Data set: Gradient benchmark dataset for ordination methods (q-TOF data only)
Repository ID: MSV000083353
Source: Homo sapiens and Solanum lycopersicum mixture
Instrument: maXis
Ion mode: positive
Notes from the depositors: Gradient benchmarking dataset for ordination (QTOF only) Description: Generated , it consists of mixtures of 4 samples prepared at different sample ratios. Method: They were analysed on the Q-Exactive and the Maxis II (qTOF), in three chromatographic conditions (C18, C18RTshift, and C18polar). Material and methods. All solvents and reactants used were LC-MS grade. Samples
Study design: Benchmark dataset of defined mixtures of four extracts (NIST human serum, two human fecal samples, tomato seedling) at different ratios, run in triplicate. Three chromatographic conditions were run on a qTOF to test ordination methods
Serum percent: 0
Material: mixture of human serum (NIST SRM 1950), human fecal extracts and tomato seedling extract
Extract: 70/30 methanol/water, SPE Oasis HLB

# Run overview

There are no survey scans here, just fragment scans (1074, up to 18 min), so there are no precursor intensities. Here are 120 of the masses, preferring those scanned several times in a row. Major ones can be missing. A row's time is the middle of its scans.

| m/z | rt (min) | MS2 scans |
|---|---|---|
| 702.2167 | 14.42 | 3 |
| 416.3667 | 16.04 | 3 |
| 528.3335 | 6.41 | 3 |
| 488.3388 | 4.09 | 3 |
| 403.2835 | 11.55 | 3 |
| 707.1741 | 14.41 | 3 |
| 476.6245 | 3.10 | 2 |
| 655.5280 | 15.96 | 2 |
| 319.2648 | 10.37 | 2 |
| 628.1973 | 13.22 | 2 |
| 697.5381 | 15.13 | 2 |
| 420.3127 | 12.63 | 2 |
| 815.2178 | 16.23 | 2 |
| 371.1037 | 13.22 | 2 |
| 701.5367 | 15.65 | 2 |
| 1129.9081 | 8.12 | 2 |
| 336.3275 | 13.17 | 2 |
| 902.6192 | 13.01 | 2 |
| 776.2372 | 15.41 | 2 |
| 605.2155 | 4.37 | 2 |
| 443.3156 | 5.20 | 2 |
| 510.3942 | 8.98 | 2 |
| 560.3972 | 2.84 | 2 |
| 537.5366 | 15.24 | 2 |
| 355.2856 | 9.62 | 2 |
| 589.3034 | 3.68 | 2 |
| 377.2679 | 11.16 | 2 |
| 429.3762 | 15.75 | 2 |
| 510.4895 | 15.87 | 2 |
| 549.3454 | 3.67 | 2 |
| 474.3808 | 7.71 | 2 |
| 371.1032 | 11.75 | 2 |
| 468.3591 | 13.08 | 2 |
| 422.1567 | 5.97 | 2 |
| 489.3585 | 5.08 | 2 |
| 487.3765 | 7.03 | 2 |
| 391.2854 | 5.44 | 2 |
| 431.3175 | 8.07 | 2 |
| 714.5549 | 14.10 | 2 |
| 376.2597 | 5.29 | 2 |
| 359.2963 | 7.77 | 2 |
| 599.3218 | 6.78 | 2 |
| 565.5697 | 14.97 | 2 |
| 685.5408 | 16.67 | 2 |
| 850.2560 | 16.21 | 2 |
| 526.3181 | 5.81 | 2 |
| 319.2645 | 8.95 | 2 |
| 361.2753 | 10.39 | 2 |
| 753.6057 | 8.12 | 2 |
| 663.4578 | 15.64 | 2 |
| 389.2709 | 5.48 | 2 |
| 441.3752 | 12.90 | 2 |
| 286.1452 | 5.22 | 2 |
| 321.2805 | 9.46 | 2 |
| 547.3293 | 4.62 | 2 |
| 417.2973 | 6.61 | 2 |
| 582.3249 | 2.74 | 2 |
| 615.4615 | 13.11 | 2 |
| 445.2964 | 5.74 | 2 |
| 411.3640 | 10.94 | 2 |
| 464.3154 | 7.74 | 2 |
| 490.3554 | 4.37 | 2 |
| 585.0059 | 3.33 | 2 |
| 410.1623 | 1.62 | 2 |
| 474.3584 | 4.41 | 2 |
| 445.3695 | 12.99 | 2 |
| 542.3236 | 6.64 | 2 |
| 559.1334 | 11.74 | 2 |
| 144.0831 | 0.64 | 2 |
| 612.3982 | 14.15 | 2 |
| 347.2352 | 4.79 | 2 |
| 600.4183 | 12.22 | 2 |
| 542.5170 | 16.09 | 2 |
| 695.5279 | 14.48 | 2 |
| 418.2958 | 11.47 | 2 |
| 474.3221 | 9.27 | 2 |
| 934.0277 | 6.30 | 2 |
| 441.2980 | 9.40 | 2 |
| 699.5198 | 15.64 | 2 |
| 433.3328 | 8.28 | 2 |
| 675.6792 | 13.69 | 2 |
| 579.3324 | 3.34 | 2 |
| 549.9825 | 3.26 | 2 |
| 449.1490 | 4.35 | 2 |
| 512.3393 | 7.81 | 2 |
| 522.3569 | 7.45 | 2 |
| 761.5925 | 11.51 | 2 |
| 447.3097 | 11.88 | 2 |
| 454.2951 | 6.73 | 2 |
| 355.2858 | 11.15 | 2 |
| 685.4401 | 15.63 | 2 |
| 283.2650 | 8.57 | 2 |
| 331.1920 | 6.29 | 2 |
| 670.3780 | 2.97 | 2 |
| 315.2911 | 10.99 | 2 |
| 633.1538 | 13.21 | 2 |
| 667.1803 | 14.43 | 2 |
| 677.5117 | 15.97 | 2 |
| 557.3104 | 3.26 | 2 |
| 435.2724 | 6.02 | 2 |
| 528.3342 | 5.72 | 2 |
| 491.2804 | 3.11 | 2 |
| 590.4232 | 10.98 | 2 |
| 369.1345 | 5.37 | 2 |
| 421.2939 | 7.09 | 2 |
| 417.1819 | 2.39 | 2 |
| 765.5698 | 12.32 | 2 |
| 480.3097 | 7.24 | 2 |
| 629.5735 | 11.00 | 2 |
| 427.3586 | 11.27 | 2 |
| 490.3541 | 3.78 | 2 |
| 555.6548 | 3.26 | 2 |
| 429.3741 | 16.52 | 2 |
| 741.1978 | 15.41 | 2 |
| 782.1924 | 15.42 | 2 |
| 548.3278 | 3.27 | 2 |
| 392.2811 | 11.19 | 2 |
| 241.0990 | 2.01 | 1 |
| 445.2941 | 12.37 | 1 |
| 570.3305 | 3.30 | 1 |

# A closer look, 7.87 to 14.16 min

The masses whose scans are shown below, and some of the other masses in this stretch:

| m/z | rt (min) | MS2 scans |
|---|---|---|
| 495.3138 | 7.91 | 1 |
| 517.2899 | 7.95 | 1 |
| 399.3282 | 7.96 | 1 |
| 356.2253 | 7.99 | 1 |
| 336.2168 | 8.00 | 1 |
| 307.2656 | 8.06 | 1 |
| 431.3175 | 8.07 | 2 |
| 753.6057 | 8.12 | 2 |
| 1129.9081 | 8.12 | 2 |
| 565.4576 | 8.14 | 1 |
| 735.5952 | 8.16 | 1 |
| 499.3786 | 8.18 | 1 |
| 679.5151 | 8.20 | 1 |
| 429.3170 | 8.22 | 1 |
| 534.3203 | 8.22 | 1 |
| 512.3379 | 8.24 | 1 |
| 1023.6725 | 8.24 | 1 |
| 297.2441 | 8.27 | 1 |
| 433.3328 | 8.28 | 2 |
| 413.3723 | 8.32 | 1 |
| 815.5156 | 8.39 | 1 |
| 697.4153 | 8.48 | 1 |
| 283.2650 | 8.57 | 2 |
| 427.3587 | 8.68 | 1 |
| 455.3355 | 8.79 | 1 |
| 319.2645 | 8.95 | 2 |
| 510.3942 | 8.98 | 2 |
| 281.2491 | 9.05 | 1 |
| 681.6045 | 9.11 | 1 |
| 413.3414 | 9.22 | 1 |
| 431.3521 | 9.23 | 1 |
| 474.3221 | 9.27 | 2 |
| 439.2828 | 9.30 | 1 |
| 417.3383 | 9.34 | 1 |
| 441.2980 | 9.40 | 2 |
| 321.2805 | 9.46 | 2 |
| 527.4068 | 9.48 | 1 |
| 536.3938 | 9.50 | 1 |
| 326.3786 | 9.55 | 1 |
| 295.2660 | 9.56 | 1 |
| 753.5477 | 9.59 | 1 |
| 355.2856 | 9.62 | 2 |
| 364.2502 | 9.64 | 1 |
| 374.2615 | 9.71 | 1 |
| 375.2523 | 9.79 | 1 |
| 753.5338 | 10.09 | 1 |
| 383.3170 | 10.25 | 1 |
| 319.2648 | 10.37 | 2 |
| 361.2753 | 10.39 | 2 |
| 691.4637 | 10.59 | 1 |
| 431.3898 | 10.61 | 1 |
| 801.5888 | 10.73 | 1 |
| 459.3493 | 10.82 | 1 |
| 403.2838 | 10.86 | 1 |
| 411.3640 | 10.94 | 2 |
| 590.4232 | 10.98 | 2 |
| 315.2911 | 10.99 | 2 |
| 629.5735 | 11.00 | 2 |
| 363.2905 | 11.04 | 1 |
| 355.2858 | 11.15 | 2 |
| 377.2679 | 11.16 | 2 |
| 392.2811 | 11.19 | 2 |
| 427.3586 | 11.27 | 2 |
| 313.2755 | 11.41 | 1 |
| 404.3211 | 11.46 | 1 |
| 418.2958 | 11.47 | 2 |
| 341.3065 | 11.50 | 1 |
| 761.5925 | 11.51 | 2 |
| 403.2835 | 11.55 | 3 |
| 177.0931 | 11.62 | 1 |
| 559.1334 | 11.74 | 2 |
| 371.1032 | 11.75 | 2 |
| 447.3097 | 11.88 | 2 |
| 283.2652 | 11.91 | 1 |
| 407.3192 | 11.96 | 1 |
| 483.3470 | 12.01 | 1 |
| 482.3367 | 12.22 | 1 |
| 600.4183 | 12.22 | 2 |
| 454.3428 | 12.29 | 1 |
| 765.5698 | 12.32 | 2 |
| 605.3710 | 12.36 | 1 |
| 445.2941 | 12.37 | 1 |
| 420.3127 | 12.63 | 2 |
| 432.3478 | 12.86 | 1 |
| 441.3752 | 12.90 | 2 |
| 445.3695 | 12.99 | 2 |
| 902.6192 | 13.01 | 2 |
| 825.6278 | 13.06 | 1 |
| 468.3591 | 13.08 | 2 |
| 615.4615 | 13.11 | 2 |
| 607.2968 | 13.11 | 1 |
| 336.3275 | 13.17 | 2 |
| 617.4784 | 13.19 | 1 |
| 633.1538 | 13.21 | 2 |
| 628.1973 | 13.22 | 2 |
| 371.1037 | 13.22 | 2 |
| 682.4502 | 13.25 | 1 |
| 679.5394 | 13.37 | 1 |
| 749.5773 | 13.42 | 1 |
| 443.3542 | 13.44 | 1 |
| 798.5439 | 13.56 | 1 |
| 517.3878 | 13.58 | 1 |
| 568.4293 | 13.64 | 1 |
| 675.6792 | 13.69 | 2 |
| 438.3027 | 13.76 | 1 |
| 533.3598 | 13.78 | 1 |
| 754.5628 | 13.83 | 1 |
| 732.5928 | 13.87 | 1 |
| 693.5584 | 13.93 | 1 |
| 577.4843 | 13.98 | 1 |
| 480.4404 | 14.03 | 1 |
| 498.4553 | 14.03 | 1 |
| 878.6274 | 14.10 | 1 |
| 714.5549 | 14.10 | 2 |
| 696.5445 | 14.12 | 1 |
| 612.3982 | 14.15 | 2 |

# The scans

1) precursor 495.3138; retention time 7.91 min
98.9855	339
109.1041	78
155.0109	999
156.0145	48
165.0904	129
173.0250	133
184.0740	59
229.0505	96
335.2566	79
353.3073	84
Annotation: Likely formula C24H47O8P ([M+H]+, ion C24H48O8P+). Likely class: Glycerophospholipids.
Fragment ions:
353.3073 = C22H41O3+
155.0109 = C3H8O5P+
98.9855 = H4O4P+

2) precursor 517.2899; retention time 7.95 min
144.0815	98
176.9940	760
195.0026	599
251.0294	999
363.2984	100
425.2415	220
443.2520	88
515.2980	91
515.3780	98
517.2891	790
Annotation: Best ion formula, uncertain: C24H47NaO8P+. This scan alone may not settle the call.
Fragment ions:
517.2891 = C24H47NaO8P+ (precursor)
251.0294 = C6H13NaO7P+
176.9940 = C3H7NaO5P+

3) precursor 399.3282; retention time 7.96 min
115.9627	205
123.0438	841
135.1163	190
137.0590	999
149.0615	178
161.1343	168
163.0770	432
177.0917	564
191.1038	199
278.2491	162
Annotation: Best ion formula, uncertain: C27H43O2+.
Fragment ions:
177.0917 = C11H13O2+
163.0770 = C10H11O2+
161.1343 = C12H17+
149.0615 = C9H9O2+
123.0438 = C7H7O2+
Structure candidates for C27H42O2 [M+H]+, most likely first:
CC(C)=CCCC(C)=CCCC(C)CCCC1(C)CCc2cc(O)cc(C)c2O1: 0.38
heneicosatrienylresorcinol, CCCCCCCCCCCCCCCC=CC=CC=Cc1c(O)cccc1O: 0.03
other: 0.59

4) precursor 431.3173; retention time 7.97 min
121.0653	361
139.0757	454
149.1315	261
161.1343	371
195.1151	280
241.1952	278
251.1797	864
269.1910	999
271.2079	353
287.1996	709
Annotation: Likely Ruscogenin, CC1CCC2(OC1)OC1CC3C4CC=C5CC(O)CC(O)C5(C)C4CCC3(C)C1C2C or a close isomer (C27H42O4, [M+H]+).

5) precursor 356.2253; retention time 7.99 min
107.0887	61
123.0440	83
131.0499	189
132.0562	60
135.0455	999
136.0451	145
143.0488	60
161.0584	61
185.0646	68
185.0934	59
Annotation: Composition C22H30NO3+; not identified further. Likely class: Benzodioxoles. This scan alone may not settle the call.
Fragment ions:
135.0455 = C8H7O2+
131.0499 = C9H7O+
123.0440 = C7H7O2+

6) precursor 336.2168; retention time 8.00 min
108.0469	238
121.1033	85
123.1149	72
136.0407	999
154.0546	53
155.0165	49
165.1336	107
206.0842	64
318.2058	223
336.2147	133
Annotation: Tentatively 5-(dodecanoylamino)-2-hydroxybenzoic acid, CCCCCCCCCCCC(=O)Nc1ccc(O)c(C(=O)O)c1 or a related isomer (C19H29NO4, [M+H]+). This scan alone may not settle the call.
Fragment ions:
136.0407 = C7H6NO2+

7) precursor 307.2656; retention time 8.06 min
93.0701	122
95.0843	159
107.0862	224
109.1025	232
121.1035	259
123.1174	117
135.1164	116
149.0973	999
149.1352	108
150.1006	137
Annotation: A weak lead: FA 20:3, C20H34O2, [M+H]+.
Fragment ions:
149.0973 = C10H13O+
123.1174 = C9H15+
109.1025 = C8H13+
107.0862 = C8H11+
93.0701 = C7H9+

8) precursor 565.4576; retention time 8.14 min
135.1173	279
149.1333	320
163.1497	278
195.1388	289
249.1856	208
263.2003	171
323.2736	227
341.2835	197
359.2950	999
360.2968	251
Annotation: Small ions: 163.1497 C12H19+, 149.1333 C11H17+, 135.1173 C10H15+. Tentative formulas, best first: C33H61N2O5+ 0.21.

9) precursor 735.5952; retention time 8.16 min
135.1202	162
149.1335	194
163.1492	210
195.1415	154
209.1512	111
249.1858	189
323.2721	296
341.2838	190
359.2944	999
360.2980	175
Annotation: Tentatively CC(CCC(=O)OC1CCC2(C)C(CCC3C2CCC2(C)C(C(C)CCC(=O)O)CCC32)C1)C1CCC2C3CCC4CC(O)CCC4(C)C3CCC12C or a related isomer (C48H78O5, [M+H]+).
Fragment ions:
359.2944 = C24H39O2+
341.2838 = C24H37O+
249.1858 = C16H25O2+
163.1492 = C12H19+
149.1335 = C11H17+
Structure candidates for C48H78O5 [M+H]+, most likely first:
CC(CCC(=O)OC1CCC2(C)C(CCC3C2CCC2(C)C(C(C)CCC(=O)O)CCC32)C1)C1CCC2C3CCC4CC(O)CCC4(C)C3CCC12C: 0.25
CC(CCC(=O)OC(=O)CCC(C)C1CCC2C3CCC4CC(O)CCC4(C)C3CCC12C)C1CCC2C3CCC4CC(O)CCC4(C)C3CCC12C: 0.04
other: 0.71

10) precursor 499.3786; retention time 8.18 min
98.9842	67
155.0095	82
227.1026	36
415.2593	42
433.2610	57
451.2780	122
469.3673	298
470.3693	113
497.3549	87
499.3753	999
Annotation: Mass differences fit CH2O to 469.3673.

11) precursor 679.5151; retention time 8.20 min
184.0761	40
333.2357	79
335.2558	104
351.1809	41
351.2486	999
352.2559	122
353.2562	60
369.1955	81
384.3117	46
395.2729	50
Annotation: Best ion formula, uncertain: C38H72NaO8+.

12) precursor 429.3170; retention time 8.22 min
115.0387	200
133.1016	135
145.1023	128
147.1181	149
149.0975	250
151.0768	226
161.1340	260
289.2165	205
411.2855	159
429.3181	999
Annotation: Small ions: 161.1340 C12H17+, 149.0975 C10H13O+, 147.1181 C11H15+, 145.1023 C11H13+, 133.1016 C10H13+.

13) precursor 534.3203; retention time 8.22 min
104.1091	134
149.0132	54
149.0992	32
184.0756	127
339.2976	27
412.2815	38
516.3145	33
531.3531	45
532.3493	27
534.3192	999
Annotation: Composition C26H49NO8P+; not identified further. This scan alone may not settle the call.

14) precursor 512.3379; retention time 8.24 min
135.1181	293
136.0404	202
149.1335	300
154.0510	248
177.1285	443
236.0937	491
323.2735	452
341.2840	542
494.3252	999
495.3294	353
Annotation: Likely formula C31H45NO5 ([M+H]+, ion C31H46NO5+). Likely class: Steroids and steroid derivatives.
Fragment ions:
341.2840 = C24H37O+
323.2735 = C24H35+
236.0937 = C12H14NO4+
177.1285 = C12H17O+
154.0510 = C7H8NO3+
149.1335 = C11H17+
136.0404 = C7H6NO2+
135.1181 = C10H15+
Structure candidates for C31H45NO5 [M+H]+, most likely first:
CC(CCC(=O)Nc1ccc(O)c(C(=O)O)c1)C1CCC2C3CCC4CC(O)CCC4(C)C3CCC12C (in silico): 0.20
CC(CCC(=O)Nc1ccc(O)c(C(=O)O)c1)C1CCC2C3C(O)CC4CCCCC4(C)C3CCC12C: 0.05
other: 0.75

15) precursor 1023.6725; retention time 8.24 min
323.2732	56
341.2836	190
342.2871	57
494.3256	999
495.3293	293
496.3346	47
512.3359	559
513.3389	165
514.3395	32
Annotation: Comes out with scan 14, and the two masses fit one molecule, C31H45NO5, as [M+H]+ there and [2M+H]+ here. That would make the ion C62H91N2O10+.
Fragment ions:
512.3359 = C38H42N+

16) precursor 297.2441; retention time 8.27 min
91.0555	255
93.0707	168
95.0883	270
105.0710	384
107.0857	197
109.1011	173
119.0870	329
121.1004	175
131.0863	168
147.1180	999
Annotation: Likely formula C18H32O3 ([M+H]+, ion C18H33O3+).
Fragment ions:
147.1180 = C11H15+
131.0863 = C10H11+
119.0870 = C9H11+
109.1011 = C8H13+
107.0857 = C8H11+
105.0710 = C8H9+
93.0707 = C7H9+
91.0555 = C7H7+

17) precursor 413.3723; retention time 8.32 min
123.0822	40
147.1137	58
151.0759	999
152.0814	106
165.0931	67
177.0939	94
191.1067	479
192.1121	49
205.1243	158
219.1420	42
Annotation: Best ion formula, uncertain: C24H49N2O3+. This scan alone may not settle the call.
Fragment ions:
205.1243 = C13H17O2+
191.1067 = C12H15O2+
165.0931 = C10H13O2+
151.0759 = C9H11O2+
147.1137 = C6H15N2O2+
Structure candidates for C24H48N2O3 [M+H]+, most likely first:
Lys-C18:0, CCCCCCCCCCCCCCCCCC(=O)NC(CCCCN)C(=O)O: 0.16
2-amino-6-(octadecanoylamino)hexanoic acid, CCCCCCCCCCCCCCCCCC(=O)NCCCCC(N)C(=O)O: 0.07
other: 0.77

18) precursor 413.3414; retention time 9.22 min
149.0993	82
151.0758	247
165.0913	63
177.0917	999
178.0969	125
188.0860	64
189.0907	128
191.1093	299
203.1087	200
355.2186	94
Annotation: Best ion formula, uncertain: C28H45O2+. This scan alone may not settle the call.
Fragment ions:
203.1087 = C13H15O2+
177.0917 = C11H13O2+
165.0913 = C10H13O2+
151.0758 = C9H11O2+
Structure candidates for C28H44O2 [M+H]+, most likely first:
CC(C)=CCCC(C)CCCC(C)=CCCC1(C)CCc2cc(O)c(C)c(C)c2O1: 0.14
CC(=CCCC1(C)CCc2c(C)c(O)cc(C)c2O1)CCC=C(C)CCCC(C)C: 0.08
other: 0.78

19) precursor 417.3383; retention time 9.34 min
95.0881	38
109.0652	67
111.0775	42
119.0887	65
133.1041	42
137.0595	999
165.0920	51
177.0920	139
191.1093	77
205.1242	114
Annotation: Composition C27H45O3+; not identified further.
Fragment ions:
205.1242 = C13H17O2+
177.0920 = C11H13O2+
165.0920 = C10H13O2+
137.0595 = C8H9O2+
109.0652 = C7H9O+

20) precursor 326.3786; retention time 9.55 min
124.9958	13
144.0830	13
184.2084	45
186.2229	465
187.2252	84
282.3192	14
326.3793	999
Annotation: [M]+ of C22H48N: Didecyl-dimethylammonium, CCCCCCCCCC[N+](C)(C)CCCCCCCCCC, or an isomer much like it. Likely class: Organonitrogen compounds.
Fragment ions:
326.3793 = C22H48N+ (precursor)
186.2229 = C12H28N+
184.2084 = C12H26N+
Structure candidates for C22H48N [M]+, most likely first:
Didecyl-dimethylammonium, CCCCCCCCCC[N+](C)(C)CCCCCCCCCC: 0.48
other: 0.52

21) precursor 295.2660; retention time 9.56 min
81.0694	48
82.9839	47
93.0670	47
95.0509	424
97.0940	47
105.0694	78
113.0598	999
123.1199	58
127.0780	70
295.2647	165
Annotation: Likely formula C19H34O2 ([M+H]+, ion C19H35O2+).
Fragment ions:
295.2647 = C19H35O2+ (precursor)
113.0598 = C6H9O2+
105.0694 = C8H9+
95.0509 = C6H7O+
81.0694 = C6H9+
Structure candidates for C19H34O2 [M+H]+, most likely first:
tridecyl (2E,4E)-hexa-2,4-dienoate, CC=CC=CC(=O)OCCCCCCCCCCCCC: 0.18
other: 0.82

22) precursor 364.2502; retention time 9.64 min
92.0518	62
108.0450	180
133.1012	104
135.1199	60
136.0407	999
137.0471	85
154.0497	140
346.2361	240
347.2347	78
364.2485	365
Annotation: Composition C21H34NO4+; not identified further. Likely class: Benzene and substituted derivatives.
Fragment ions:
364.2485 = C21H34NO4+ (precursor)
154.0497 = C7H8NO3+
136.0407 = C7H6NO2+
133.1012 = C10H13+
108.0450 = C6H6NO+

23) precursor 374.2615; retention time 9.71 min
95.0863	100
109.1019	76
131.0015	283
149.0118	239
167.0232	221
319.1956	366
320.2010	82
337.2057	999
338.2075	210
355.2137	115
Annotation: Small ions: 109.1019 C8H13+, 95.0863 C7H11+.

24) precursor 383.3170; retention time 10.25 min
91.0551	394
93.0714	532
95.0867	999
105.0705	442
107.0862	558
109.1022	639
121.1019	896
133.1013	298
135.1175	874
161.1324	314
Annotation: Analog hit: Avocadene 2-acetate | C=CCCCCCCCCCCCC(O)CC(CO)OC(C)=O | [M+H]+ | delta +54.0470 | +C4H6. Ion C23H43O4+, neutral C23H42O4. The link is tentative.
Fragment ions:
161.1324 = C12H17+
135.1175 = C10H15+
133.1013 = C10H13+
121.1019 = C9H13+
109.1022 = C8H13+
107.0862 = C8H11+
105.0705 = C8H9+
95.0867 = C7H11+
93.0714 = C7H9+
91.0551 = C7H7+

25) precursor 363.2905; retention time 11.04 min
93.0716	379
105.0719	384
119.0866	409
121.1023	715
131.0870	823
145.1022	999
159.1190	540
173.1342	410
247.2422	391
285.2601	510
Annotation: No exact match. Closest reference: [12-hydroxy-6-(hydroxymethyl)-10-methyl-2-(4-methylpent-3-enyl)dodeca-2,6,10-trienyl] acetate, CC(=O)OCC(=CCCC(=CCCC(C)=CCO)CO)CCC=C(C)C ([M+H-H2O]+ 347.2581), shifted by +16.0313 (+CH4). That gives C23H39O3+. The formula is firmer than the structure.
Fragment ions:
285.2601 = C21H33+ (C2H6O3 lost)
173.1342 = C13H17+
145.1022 = C11H13+
131.0870 = C10H11+
121.1023 = C9H13+
119.0866 = C9H11+

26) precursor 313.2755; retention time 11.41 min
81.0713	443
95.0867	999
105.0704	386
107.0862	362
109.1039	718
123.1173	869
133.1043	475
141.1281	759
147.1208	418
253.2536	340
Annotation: Likely formula C19H36O3 ([M+H]+, ion C19H37O3+). Likely class: Fatty Acyls.
Fragment ions:
253.2536 = C17H33O+ (C2H4O2 lost)
141.1281 = C9H17O+
123.1173 = C9H15+
107.0862 = C8H11+
105.0704 = C8H9+
95.0867 = C7H11+
81.0713 = C6H9+
Structure candidates for C19H36O3 [M+H]+, most likely first:
Methyl 10-oxooctadecanoate, CCCCCCCCC(=O)CCCCCCCCC(=O)OC: 0.10
other: 0.90

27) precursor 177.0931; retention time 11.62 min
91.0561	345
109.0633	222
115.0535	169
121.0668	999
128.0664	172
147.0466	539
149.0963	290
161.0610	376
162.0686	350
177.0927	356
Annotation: Best ion formula, uncertain: C11H13O2+. May be an in-source fragment. Some main peaks are unassigned, so the spectrum may be mixed.

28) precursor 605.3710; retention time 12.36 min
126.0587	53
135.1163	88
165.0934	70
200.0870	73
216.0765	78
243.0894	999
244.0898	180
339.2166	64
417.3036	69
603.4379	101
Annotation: Best ion formula, uncertain: C34H53O9+.
Fragment ions:
417.3036 = C26H41O4+
339.2166 = C19H31O5+
244.0898 = C18H12O+•
243.0894 = C11H15O6+

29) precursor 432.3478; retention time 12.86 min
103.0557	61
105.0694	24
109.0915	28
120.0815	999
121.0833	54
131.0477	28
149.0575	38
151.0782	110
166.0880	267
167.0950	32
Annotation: C27H45NO3, [M+H]+, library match (level 2). SMILES N(C(=O)CCCCCCCCCCCCCCCCC)C(Cc1ccccc1)C(=O)O Branching and double-bond position are not determined by this spectrum.
Fragment ions:
166.0880 = C9H12NO2+
120.0815 = C8H10N+
103.0557 = C8H7+

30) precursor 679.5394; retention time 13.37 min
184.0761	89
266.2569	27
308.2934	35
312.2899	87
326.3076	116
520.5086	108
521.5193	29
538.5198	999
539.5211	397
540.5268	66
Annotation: Composition C36H76N2O7P+; not identified further. Likely class: Organic phosphoric acids and derivatives.
Fragment ions:
538.5198 = C34H68NO3+
520.5086 = C34H66NO2+
326.3076 = C20H40NO2+
312.2899 = C19H38NO2+
184.0761 = C12H10NO+

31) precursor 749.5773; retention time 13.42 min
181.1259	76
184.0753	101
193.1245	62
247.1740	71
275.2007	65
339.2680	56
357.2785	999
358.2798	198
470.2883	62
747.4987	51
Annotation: Best ion formula, uncertain: C48H77O6+.
Fragment ions:
357.2785 = C24H37O2+
339.2680 = C24H35O+
275.2007 = C18H27O2+
193.1245 = C12H17O2+

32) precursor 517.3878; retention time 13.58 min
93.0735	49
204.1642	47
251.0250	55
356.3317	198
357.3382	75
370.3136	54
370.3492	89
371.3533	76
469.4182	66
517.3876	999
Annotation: Tentative formulas, best first: C27H53N2O7+ 0.11.

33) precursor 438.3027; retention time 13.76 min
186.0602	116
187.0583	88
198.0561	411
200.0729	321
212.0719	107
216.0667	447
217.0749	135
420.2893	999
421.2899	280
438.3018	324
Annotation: Composition C28H40NO3+; not identified further.
Fragment ions:
438.3018 = C28H40NO3+ (precursor)
420.2893 = C28H38NO2+ (H2O lost)
217.0749 = C12H11NO3+•
216.0667 = C12H10NO3+
212.0719 = C13H10NO2+
200.0729 = C12H10NO2+
198.0561 = C12H8NO2+

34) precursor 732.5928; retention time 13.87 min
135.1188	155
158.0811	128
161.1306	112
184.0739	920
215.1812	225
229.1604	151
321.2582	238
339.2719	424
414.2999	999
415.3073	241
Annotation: [M+H]+ of PC O-33:1, C41H82NO7P (rule-based lipid annotation). Sum composition; the individual chains are not resolved.
Fragment ions:
414.2999 = C19H45NO6P+
339.2719 = C24H35O+
229.1604 = C16H21O+
215.1812 = C16H23+
184.0739 = C5H15NO4P+
158.0811 = C7H12NO3+
135.1188 = C10H15+

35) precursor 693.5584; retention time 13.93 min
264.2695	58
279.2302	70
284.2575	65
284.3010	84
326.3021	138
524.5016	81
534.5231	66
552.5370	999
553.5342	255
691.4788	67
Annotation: Probably PE-Cer 35:0;O3, C37H77N2O7P, as [M+H]+.
Fragment ions:
553.5342 = C34H69N2O3+
552.5370 = C35H70NO3+
279.2302 = C13H31N2O4+
264.2695 = C18H34N+

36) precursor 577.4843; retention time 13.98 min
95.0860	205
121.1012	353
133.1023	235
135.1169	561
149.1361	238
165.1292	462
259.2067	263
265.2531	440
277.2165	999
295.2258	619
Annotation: Best ion formula, uncertain: C36H65O5+.

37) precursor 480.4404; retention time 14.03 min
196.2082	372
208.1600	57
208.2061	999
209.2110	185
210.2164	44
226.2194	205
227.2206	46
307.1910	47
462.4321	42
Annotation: A weak lead: Cer 30:2;O2, C30H57NO3, [M+H]+.
Fragment ions:
462.4321 = C30H56NO2+ (H2O lost)
226.2194 = C14H28NO+
208.2061 = C14H26N+
196.2082 = C13H26N+

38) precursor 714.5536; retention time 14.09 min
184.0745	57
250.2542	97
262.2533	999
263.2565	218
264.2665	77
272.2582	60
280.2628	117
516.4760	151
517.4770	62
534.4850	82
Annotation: Likely formula C40H75NO9 ([M+H]+, ion C40H76NO9+). Likely class: Sphingolipids.
Fragment ions:
272.2582 = C16H34NO2+
262.2533 = C18H32N+
250.2542 = C17H32N+

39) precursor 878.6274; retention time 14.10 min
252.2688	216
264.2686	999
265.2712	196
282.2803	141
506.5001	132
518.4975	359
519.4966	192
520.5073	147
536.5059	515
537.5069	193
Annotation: A weak lead: Hex2Cer 34:1;O3, C46H87NO14, [M+H]+.
Fragment ions:
536.5059 = C34H66NO3+
518.4975 = C34H64NO2+
282.2803 = C18H36NO+
264.2686 = C18H34N+
252.2688 = C17H34N+

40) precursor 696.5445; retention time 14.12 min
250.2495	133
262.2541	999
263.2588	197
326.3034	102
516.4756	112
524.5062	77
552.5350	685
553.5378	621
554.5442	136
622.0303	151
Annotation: [M+H]+ of HexCer 34:3;O2, C40H73NO8. This scan alone may not settle the call.
Fragment ions:
553.5378 = C39H69O+
552.5350 = C35H70NO3+
524.5062 = C33H66NO3+
262.2541 = C18H32N+

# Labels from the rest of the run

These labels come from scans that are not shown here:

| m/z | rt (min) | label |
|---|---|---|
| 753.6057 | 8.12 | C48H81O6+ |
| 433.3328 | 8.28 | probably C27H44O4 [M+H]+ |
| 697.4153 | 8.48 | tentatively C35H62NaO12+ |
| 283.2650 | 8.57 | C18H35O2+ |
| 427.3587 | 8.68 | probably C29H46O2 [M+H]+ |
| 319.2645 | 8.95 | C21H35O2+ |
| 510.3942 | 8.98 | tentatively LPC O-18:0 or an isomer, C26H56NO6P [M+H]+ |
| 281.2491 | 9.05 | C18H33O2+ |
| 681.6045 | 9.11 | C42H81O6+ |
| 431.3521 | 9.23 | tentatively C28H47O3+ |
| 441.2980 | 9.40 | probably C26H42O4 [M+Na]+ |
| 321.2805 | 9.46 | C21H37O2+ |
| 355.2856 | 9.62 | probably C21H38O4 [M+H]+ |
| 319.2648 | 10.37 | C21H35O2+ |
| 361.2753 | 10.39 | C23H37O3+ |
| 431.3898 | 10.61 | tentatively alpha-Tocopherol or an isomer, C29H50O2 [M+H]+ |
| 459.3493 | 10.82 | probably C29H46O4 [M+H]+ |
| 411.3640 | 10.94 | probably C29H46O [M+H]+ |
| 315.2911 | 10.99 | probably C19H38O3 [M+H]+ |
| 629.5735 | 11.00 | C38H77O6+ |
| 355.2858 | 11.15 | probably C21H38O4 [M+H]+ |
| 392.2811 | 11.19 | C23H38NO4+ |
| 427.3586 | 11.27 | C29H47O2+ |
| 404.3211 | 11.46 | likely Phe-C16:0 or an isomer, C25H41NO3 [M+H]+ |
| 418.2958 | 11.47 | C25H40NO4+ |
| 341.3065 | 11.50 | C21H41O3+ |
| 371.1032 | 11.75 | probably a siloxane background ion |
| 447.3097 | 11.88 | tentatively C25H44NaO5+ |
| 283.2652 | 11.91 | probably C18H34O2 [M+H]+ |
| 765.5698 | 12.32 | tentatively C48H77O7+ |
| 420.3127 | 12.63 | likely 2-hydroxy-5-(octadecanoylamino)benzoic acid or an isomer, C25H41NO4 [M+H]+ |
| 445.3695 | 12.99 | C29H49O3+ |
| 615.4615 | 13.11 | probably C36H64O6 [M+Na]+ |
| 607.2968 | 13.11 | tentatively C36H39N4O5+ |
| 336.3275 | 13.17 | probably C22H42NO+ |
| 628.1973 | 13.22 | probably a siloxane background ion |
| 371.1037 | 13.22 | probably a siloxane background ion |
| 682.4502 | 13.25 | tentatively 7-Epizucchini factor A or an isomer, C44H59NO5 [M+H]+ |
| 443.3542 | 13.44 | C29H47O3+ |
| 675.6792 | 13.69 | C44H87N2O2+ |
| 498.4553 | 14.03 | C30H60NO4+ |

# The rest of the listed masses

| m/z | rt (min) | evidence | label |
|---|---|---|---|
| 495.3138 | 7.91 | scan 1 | probably C24H47O8P [M+H]+ |
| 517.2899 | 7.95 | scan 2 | tentatively C24H47NaO8P+ |
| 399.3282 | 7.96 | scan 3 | tentatively C27H43O2+ |
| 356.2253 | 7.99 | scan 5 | probably C22H30NO3+ |
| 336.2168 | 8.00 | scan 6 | tentatively 5-(dodecanoylamino)-2-hydroxybenzoic acid or an isomer, C19H29NO4 [M+H]+ |
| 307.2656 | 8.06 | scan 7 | tentatively FA 20:3, C20H34O2 [M+H]+ |
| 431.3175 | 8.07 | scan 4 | likely Ruscogenin or an isomer, C27H42O4 [M+H]+ |
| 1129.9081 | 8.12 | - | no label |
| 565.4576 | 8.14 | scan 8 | no label |
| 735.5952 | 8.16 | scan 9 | tentatively CC(CCC(=O)OC1CCC2(C)C(CCC3C2CCC2(C)C(C(C)CCC(=O)O)CCC32)C1)C1CCC2C3CCC4CC(O)CCC4(C)C3CCC12C or an isomer, C48H78O5 [M+H]+ |
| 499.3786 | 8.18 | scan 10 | no label |
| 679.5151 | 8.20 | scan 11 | tentatively C38H72NaO8+ |
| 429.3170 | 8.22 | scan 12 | no label |
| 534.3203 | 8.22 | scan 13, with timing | probably C26H49NO8P+, though it may just be [M+Na]+ of the molecule that gives 512.3379 (C31H45NO5) |
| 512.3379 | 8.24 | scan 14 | probably C31H45NO5 [M+H]+ |
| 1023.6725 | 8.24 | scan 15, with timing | probably [2M+H]+ of the molecule that gives 512.3379 (C31H45NO5) |
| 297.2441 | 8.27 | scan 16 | probably C18H32O3 [M+H]+ |
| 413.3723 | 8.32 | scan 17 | tentatively C24H49N2O3+ |
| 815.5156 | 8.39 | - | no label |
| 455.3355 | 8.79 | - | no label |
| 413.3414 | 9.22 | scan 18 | tentatively C28H45O2+ |
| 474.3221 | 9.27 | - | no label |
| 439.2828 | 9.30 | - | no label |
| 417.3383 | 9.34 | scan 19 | C27H45O3+ |
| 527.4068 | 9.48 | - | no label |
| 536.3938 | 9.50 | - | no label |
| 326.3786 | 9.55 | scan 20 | Didecyl-dimethylammonium or an isomer, C22H48N [M]+, usually a lab contaminant |
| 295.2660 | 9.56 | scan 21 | probably C19H34O2 [M+H]+ |
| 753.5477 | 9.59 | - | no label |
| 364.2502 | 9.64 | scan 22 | C21H34NO4+ |
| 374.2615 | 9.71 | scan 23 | no label |
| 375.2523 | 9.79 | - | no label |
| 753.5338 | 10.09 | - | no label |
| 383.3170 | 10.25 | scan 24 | probably C23H42O4 [M+H]+ |
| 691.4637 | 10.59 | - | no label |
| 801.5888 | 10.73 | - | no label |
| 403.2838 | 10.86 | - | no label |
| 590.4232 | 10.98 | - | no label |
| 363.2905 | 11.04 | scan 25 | C23H39O3+ |
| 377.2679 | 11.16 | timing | probably [M+Na]+ of the molecule that gives 355.2858 (C21H38O4) |
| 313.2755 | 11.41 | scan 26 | probably C19H36O3 [M+H]+ |
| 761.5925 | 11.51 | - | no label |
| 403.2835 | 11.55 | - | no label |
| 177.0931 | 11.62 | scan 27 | tentatively C11H13O2+ (the spectrum may be mixed) |
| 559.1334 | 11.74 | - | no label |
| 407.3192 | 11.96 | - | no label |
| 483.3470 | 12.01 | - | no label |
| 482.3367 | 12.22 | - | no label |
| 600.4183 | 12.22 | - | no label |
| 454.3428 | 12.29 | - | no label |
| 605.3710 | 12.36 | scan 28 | tentatively C34H53O9+ |
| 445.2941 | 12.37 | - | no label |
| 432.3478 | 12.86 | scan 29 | putatively CCCCCCCCCCCCCCCCCC(=O)NC(Cc1ccccc1)C(=O)O or an isomer, C27H45NO3 [M+H]+ |
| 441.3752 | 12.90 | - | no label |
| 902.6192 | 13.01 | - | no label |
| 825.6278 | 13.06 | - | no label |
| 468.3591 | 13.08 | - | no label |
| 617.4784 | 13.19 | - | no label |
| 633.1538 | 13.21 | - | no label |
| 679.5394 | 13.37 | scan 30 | C36H76N2O7P+ |
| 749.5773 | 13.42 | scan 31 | tentatively C48H77O6+ |
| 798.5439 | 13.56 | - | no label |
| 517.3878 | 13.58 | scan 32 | no label |
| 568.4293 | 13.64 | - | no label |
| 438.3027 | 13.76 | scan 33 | C28H40NO3+ |
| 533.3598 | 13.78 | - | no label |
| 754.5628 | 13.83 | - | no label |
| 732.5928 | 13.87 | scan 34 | PC O-33:1, C41H82NO7P [M+H]+ |
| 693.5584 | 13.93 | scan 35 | likely PE-Cer 35:0;O3, C37H77N2O7P [M+H]+ |
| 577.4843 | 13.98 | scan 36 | tentatively C36H65O5+ |
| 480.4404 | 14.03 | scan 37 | tentatively Cer 30:2;O2, C30H57NO3 [M+H]+ |
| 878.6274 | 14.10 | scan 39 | tentatively Hex2Cer 34:1;O3, C46H87NO14 [M+H]+ |
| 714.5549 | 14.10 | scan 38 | probably C40H75NO9 [M+H]+ |
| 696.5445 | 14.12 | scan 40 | likely HexCer 34:3;O2, C40H73NO8 [M+H]+ |
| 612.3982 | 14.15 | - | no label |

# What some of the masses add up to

- At 8.24 min, 2 masses probably come from one molecule, C31H45NO5: 512.3379 [M+H]+ and 1023.6725 [2M+H]+.
- At 11.15 min, 2 masses probably come from one molecule, C21H38O4: 355.2858 [M+H]+ and 377.2679 [M+Na]+.